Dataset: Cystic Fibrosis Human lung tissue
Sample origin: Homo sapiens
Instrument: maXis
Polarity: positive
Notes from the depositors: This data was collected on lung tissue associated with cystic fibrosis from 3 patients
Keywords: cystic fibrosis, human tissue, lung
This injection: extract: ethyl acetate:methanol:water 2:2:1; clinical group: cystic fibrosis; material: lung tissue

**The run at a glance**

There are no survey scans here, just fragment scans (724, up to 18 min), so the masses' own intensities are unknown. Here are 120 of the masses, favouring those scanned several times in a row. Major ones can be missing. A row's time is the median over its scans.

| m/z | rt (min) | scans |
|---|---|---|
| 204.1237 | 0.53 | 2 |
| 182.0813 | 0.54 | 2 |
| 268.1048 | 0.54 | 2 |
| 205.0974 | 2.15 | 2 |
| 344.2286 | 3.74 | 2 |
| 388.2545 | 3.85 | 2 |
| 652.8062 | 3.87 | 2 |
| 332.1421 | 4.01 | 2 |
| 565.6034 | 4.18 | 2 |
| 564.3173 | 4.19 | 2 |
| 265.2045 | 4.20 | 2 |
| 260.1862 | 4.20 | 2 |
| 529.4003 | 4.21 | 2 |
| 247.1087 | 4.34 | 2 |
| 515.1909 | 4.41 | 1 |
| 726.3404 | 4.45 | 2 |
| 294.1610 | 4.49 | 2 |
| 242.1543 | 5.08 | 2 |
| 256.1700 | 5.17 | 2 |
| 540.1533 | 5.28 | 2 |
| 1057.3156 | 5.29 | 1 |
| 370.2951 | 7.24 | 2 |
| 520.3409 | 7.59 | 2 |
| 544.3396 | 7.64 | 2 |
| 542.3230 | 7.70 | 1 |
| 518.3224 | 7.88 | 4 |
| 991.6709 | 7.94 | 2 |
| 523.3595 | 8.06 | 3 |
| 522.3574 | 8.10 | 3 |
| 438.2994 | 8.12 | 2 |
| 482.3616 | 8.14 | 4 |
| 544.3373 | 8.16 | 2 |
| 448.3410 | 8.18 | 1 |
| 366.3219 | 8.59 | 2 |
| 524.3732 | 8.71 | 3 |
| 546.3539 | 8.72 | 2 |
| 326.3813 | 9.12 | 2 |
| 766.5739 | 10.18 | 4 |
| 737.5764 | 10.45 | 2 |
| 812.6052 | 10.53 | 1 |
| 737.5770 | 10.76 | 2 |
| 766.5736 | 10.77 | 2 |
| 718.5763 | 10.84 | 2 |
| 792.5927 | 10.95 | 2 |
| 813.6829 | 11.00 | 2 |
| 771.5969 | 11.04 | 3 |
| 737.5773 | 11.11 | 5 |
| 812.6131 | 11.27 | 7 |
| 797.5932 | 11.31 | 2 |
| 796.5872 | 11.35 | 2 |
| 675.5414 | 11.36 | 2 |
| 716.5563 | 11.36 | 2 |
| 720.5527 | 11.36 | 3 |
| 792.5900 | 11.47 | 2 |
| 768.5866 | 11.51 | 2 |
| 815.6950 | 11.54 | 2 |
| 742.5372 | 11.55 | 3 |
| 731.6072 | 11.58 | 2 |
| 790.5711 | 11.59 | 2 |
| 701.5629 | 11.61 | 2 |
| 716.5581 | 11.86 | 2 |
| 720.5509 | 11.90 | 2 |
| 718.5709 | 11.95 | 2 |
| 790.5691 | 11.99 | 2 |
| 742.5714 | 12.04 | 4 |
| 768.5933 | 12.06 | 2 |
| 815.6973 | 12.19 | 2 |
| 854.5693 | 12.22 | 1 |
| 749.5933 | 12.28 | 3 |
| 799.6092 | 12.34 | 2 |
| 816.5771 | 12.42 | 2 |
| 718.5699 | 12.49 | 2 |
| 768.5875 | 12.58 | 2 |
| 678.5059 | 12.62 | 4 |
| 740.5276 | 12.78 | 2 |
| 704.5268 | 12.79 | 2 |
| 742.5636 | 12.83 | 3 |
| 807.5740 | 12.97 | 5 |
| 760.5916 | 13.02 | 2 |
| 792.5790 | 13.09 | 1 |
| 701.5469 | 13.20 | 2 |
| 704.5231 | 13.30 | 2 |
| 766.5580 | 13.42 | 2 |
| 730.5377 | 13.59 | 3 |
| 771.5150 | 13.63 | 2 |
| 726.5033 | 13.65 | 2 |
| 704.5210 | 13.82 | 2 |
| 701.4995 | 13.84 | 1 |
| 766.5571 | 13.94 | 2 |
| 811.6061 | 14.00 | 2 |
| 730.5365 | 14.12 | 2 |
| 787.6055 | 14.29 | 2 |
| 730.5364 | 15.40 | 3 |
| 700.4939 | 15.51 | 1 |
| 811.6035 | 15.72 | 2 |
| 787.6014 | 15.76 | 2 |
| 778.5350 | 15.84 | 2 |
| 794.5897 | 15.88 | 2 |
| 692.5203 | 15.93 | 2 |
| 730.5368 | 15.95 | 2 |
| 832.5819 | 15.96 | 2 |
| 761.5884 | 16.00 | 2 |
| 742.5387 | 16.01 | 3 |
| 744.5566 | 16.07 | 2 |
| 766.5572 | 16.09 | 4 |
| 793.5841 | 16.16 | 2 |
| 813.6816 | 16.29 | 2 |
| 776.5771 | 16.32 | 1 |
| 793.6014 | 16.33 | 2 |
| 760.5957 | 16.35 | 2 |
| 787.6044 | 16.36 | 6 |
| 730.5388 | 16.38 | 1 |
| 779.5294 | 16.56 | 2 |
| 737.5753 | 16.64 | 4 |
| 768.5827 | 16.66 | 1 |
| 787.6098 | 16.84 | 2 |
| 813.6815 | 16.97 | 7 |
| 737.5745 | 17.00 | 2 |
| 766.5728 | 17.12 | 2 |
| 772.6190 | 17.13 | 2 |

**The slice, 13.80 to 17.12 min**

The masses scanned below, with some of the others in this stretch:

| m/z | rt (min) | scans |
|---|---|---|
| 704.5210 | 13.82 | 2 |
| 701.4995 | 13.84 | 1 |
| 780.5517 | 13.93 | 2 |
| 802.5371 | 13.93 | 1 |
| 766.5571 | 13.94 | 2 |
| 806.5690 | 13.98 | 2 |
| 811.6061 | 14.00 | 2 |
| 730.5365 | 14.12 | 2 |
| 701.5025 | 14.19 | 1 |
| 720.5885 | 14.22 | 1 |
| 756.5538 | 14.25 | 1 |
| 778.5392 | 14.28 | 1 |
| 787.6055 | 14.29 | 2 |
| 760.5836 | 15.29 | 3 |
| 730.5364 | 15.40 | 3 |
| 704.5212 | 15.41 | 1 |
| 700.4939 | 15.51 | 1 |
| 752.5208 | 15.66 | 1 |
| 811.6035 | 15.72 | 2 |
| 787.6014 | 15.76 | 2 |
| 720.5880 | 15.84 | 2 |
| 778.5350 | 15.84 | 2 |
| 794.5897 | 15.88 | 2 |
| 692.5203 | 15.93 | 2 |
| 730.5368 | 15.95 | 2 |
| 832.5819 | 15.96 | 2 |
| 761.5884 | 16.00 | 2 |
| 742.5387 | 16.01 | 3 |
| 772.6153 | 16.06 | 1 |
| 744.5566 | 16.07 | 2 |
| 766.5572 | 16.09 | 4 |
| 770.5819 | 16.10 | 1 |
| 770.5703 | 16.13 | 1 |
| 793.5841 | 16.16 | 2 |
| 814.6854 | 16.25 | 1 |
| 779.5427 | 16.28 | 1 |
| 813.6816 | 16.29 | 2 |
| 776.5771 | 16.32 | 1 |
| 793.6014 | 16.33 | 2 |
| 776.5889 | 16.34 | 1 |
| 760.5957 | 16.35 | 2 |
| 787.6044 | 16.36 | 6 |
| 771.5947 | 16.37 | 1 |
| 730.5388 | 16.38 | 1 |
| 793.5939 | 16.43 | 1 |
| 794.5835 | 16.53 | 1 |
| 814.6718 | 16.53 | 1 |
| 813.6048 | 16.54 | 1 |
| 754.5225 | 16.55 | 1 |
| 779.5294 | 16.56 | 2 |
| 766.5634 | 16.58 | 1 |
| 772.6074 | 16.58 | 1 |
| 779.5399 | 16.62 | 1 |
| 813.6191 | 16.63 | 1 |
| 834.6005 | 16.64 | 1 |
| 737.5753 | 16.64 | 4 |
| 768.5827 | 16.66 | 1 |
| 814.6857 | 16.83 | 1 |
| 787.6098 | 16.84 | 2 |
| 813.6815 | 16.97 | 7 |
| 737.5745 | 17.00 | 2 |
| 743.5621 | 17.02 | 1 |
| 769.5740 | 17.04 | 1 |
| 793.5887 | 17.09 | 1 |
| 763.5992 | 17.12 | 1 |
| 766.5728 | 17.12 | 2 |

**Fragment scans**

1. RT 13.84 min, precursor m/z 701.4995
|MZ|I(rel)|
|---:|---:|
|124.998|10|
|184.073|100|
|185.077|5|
A weak lead: PC 30:3, C38H70NO8P, [M+H]+. The selected precursor is its M+1 isotope peak. Estimated probability 0.61.

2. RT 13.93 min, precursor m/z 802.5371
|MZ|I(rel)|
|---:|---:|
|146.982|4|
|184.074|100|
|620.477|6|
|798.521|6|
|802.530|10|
Composition C44H78NNaO8P+; not identified further. Another ion of the same compound would help confirm this. Estimated probability 0.98.

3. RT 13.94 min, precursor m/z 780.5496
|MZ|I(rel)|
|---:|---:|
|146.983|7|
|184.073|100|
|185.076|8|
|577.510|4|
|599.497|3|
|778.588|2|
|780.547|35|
A weak lead: PC 36:5, C44H78NO8P, [M+H]+. A better scan would help confirm this. Estimated probability 0.70.

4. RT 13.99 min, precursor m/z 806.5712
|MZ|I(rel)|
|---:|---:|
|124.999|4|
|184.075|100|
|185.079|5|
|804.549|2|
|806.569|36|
Likely formula C46H80NO8P ([M+H]+, ion C46H81NO8P+). Estimated probability 0.88.

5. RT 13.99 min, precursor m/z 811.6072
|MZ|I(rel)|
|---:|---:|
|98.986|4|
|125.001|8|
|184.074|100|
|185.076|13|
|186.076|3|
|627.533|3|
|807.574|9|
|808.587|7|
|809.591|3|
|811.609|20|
Probably PC 38:4, C46H84NO8P, as [M+H]+. The selected precursor is its M+1 isotope peak. Estimated probability 0.75.

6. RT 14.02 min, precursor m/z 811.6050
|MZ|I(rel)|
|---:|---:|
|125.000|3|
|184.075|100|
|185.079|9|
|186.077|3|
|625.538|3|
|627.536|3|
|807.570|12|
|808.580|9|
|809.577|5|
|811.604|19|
Probably PC 38:4, C46H84NO8P, as [M+H]+. The selected precursor is its M+1 isotope peak. Estimated probability 0.82.

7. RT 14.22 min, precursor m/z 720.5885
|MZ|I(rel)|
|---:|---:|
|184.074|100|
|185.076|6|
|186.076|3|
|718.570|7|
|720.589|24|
A weak lead: PC O-32:0, C40H82NO7P, [M+H]+. A better scan would help confirm this. Estimated probability 0.68.

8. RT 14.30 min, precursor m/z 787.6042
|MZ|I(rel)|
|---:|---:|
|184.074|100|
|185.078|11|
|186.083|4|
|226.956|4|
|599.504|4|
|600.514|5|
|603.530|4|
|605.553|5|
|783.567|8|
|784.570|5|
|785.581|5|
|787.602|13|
Composition C44H85NO8P+; not identified further. The selected precursor is its M+1 isotope peak. Estimated probability 0.91.

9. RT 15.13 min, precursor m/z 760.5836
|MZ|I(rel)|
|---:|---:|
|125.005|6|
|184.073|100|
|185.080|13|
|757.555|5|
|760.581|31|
Likely formula C42H82NO8P ([M+H]+, ion C42H83NO8P+). A better scan would help confirm this. Estimated probability 0.85.

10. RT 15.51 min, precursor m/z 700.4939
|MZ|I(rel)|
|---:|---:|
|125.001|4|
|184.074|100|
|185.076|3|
Likely formula C38H70NO8P ([M+H]+, ion C38H71NO8P+). Estimated probability 1.00. Class: Glycerophospholipids.

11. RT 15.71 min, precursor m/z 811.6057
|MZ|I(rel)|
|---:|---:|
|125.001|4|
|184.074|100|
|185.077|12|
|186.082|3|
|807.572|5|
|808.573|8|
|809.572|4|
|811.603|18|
Probably PC 38:4, C46H84NO8P, as [M+H]+. The selected precursor is its M+1 isotope peak. Estimated probability 0.87.

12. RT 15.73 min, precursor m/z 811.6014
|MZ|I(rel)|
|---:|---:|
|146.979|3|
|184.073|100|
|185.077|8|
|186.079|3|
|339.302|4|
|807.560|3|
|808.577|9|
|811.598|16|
A weak lead: PC 38:4, C46H84NO8P, [M+H]+. The selected precursor is its M+1 isotope peak. Estimated probability 0.68.

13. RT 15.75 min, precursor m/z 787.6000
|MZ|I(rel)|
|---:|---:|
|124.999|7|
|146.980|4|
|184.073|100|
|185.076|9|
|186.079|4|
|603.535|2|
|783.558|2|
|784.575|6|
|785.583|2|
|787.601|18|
Tentative composition C43H84N2O8P+. Another ion of the same compound would help confirm this. Estimated probability 0.68.

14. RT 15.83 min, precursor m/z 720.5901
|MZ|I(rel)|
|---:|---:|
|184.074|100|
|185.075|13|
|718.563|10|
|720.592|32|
Likely formula C40H82NO7P ([M+H]+, ion C40H83NO7P+). Estimated probability 0.87. Class: Glycerophospholipids.

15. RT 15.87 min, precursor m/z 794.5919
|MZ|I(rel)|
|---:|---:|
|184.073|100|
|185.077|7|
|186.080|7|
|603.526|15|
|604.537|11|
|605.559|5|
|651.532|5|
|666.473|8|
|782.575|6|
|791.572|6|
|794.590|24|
Tentative composition C42H85NO10P+. Estimated probability 0.65.
Peak formulas, by exact mass: 794.590 precursor; 666.473 C34H69NO9P+; 651.532 C36H76O7P+; 605.559 C36H78O4P+

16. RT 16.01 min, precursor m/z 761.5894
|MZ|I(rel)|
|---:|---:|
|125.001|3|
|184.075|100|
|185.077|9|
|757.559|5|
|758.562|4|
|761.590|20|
Probably PC 34:1, C42H82NO8P, as [M+H]+. The selected precursor is its M+1 isotope peak. Estimated probability 0.77.

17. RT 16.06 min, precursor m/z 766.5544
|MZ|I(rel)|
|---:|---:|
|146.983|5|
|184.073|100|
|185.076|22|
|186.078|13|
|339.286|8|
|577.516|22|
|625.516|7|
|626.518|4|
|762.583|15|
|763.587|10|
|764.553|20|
Likely formula C40H80NO10P ([M+H]+, ion C40H81NO10P+). A better scan would help confirm this. Estimated probability 0.80.
Peak formulas, by exact mass: 625.516 C34H74O7P+

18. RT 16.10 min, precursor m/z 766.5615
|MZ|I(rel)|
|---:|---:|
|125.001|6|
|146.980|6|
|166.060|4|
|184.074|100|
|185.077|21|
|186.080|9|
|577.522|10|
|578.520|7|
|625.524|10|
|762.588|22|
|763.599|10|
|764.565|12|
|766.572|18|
Likely formula C40H80NO10P ([M+H]+, ion C40H81NO10P+). Estimated probability 0.78. Class: Glycerophospholipids. A better scan would help confirm this.
Peak formulas, by exact mass: 577.522 C37H69O4+

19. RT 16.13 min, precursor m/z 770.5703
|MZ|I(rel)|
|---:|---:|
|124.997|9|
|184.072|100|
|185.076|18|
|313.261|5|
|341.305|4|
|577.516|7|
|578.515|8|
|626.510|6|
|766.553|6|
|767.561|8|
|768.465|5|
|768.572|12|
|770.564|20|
Composition C43H81NO8P+; not identified further. Estimated probability 0.96. Class: Glycerophospholipids.
Peak formulas, by exact mass: 770.564 precursor; 578.515 C36H68NO4+; 341.305 C21H41O3+

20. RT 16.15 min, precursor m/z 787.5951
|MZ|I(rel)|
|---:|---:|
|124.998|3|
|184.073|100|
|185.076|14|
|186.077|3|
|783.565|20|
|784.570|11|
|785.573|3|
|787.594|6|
Likely formula C43H80NO8P ([M+NH4]+, ion C43H84N2O8P+). Estimated probability 0.97.

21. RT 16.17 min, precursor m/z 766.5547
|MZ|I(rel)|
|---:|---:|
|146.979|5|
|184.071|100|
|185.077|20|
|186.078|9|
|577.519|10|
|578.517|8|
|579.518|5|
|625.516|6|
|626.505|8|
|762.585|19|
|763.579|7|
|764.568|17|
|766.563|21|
Tentative composition C40H81NO10P+. A better scan would help confirm this. Estimated probability 0.82.
Peak formulas, by exact mass: 766.563 precursor; 625.516 C34H74O7P+; 578.517 C36H68NO4+; 577.519 C37H69O4+

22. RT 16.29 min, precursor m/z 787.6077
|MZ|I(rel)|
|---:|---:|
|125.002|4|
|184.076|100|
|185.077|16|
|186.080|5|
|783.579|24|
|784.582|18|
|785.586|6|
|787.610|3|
Tentative composition C44H85NO8P+. The selected precursor is its M+1 isotope peak. Estimated probability 0.81.

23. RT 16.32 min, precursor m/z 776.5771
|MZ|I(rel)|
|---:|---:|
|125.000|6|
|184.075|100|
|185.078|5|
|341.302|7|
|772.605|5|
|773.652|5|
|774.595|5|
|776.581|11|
A weak lead: PC 34:1;O, C42H82NO9P, [M+H]+. Estimated probability 0.58.

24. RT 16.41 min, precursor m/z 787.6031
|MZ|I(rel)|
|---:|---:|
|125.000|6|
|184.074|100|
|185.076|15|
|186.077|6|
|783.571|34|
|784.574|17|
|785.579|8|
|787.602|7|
Likely formula C43H80NO8P ([M+NH4]+, ion C43H84N2O8P+). A better scan would help confirm this. Estimated probability 0.72.

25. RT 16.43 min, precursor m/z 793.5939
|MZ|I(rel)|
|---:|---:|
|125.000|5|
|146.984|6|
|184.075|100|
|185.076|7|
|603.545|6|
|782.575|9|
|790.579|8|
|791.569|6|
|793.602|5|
Probably PC O-38:6, C46H82NO7P, as [M+H]+. The selected precursor is its M+1 isotope peak. Estimated probability 0.74.

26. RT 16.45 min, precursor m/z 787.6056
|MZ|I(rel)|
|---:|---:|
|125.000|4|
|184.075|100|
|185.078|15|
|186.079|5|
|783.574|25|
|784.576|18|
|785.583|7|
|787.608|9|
Composition C44H85NO8P+; not identified further. The selected precursor is its M+1 isotope peak. Estimated probability 0.95.

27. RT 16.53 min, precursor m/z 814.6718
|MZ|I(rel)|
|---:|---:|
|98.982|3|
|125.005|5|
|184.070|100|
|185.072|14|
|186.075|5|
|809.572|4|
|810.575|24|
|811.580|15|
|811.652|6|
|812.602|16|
Composition C47H93NO7P+; not identified further.

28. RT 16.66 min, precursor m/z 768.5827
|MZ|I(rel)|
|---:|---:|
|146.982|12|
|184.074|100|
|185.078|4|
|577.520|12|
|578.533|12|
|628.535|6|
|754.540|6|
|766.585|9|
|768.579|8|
Tentative composition C44H81NO7P+. The selected precursor is its M+2 isotope peak. Estimated probability 0.68.

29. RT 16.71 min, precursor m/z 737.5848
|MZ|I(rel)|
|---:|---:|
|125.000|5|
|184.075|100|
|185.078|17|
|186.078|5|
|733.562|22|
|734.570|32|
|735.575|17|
Composition C39H82N2O8P+; not identified further. Estimated probability 0.90.

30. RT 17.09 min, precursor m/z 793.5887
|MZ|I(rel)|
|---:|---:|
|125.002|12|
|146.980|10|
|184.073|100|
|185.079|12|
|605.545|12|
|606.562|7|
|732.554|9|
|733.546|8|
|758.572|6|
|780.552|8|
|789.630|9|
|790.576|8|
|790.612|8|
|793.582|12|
A weak lead: PC O-38:6, C46H82NO7P, [M+H]+. The selected precursor is its M+1 isotope peak. Estimated probability 0.51.

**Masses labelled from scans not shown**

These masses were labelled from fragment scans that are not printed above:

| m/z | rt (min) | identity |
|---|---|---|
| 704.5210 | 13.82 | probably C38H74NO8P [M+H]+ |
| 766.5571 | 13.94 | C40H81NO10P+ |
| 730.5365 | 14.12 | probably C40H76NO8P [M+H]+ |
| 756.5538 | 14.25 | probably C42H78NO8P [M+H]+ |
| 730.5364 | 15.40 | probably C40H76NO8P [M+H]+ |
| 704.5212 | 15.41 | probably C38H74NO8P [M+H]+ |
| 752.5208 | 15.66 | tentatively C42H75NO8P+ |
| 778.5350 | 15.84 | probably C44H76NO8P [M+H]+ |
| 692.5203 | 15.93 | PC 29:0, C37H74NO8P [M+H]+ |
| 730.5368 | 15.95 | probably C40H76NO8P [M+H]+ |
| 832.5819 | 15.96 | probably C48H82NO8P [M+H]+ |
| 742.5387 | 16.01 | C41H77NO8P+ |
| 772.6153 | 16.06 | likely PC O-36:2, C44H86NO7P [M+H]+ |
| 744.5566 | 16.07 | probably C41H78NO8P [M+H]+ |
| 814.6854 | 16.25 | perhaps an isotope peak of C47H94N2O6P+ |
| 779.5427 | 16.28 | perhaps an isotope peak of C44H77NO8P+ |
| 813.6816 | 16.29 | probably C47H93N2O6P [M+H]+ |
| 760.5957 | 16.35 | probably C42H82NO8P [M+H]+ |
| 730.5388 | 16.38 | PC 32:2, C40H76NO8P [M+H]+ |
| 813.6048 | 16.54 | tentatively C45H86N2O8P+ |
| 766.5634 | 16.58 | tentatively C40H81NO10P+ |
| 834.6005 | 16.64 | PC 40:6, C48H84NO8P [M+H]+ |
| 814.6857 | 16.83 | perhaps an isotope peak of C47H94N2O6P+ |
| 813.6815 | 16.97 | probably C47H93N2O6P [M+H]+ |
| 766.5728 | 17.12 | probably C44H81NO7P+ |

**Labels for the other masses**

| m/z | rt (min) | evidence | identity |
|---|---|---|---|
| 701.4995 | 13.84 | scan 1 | perhaps an isotope peak of C38H71NO8P+ |
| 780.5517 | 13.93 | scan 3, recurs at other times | tentatively PC 36:5, C44H78NO8P [M+H]+ (perhaps background, or a peak's tail) |
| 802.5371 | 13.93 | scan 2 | probably C44H78NNaO8P+ |
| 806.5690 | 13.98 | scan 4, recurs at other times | probably C46H80NO8P [M+H]+ (perhaps background, or a peak's tail) |
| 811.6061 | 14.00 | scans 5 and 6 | perhaps an isotope peak of C46H85NO8P+ |
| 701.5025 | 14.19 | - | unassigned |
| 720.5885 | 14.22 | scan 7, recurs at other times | tentatively PC O-32:0, C40H82NO7P [M+H]+ (perhaps background, or a peak's tail) |
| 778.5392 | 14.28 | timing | probably [M+Na]+ of the molecule that gives 756.5538 (C42H78NO8P) |
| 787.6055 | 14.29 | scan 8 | perhaps an isotope peak of C44H85NO8P+ |
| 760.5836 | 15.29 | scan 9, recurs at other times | probably C42H82NO8P [M+H]+ (perhaps background, or a peak's tail) |
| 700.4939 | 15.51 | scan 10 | probably C38H70NO8P [M+H]+ |
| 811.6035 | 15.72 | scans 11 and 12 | perhaps an isotope peak of C46H85NO8P+ |
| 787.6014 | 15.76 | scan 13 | tentatively C43H84N2O8P+ |
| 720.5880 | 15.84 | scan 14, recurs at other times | probably C40H82NO7P [M+H]+ (perhaps background, or a peak's tail) |
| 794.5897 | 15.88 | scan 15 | tentatively C42H85NO10P+ |
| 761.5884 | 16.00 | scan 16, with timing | probably [M+NH4]+ of the molecule that gives 744.5566 (C41H78NO8P) |
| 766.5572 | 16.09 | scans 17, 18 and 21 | probably C40H80NO10P [M+H]+ |
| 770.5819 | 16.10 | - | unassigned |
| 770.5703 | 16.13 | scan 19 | C43H81NO8P+ |
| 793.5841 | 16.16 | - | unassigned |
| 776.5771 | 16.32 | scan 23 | tentatively PC 34:1;O, C42H82NO9P [M+H]+ |
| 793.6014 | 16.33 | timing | probably [M+NH4]+ of the molecule that gives 776.5771 (tentatively PC 34:1;O) |
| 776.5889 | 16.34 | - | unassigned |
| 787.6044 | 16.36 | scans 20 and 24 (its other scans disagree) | probably C43H80NO8P [M+NH4]+ |
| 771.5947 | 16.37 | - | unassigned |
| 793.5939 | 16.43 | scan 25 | perhaps an isotope peak of C46H83NO7P+ |
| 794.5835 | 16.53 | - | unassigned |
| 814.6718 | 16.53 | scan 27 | probably C47H93NO7P+ |
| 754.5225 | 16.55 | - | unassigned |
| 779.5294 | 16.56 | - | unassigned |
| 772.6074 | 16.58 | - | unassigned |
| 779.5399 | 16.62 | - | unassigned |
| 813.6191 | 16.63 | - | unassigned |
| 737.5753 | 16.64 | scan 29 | C39H82N2O8P+ |
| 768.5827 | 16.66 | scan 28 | perhaps an isotope peak of C44H81NO7P+ |
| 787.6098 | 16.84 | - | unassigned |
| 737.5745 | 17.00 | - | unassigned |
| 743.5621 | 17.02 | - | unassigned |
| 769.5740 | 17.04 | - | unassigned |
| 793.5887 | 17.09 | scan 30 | perhaps an isotope peak of C46H83NO7P+ |
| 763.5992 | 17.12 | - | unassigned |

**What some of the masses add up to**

- At 14.25 min, 2 masses probably come from one molecule, C42H78NO8P: 756.5538 [M+H]+ and 778.5392 [M+Na]+.
- At 16.07 min, 2 masses probably come from one molecule, C41H78NO8P: 744.5566 [M+H]+ and 761.5884 [M+NH4]+.
- At 16.32 min, 2 masses probably come from one molecule, tentatively PC 34:1;O (C42H82NO9P): 776.5771 [M+H]+ and 793.6014 [M+NH4]+.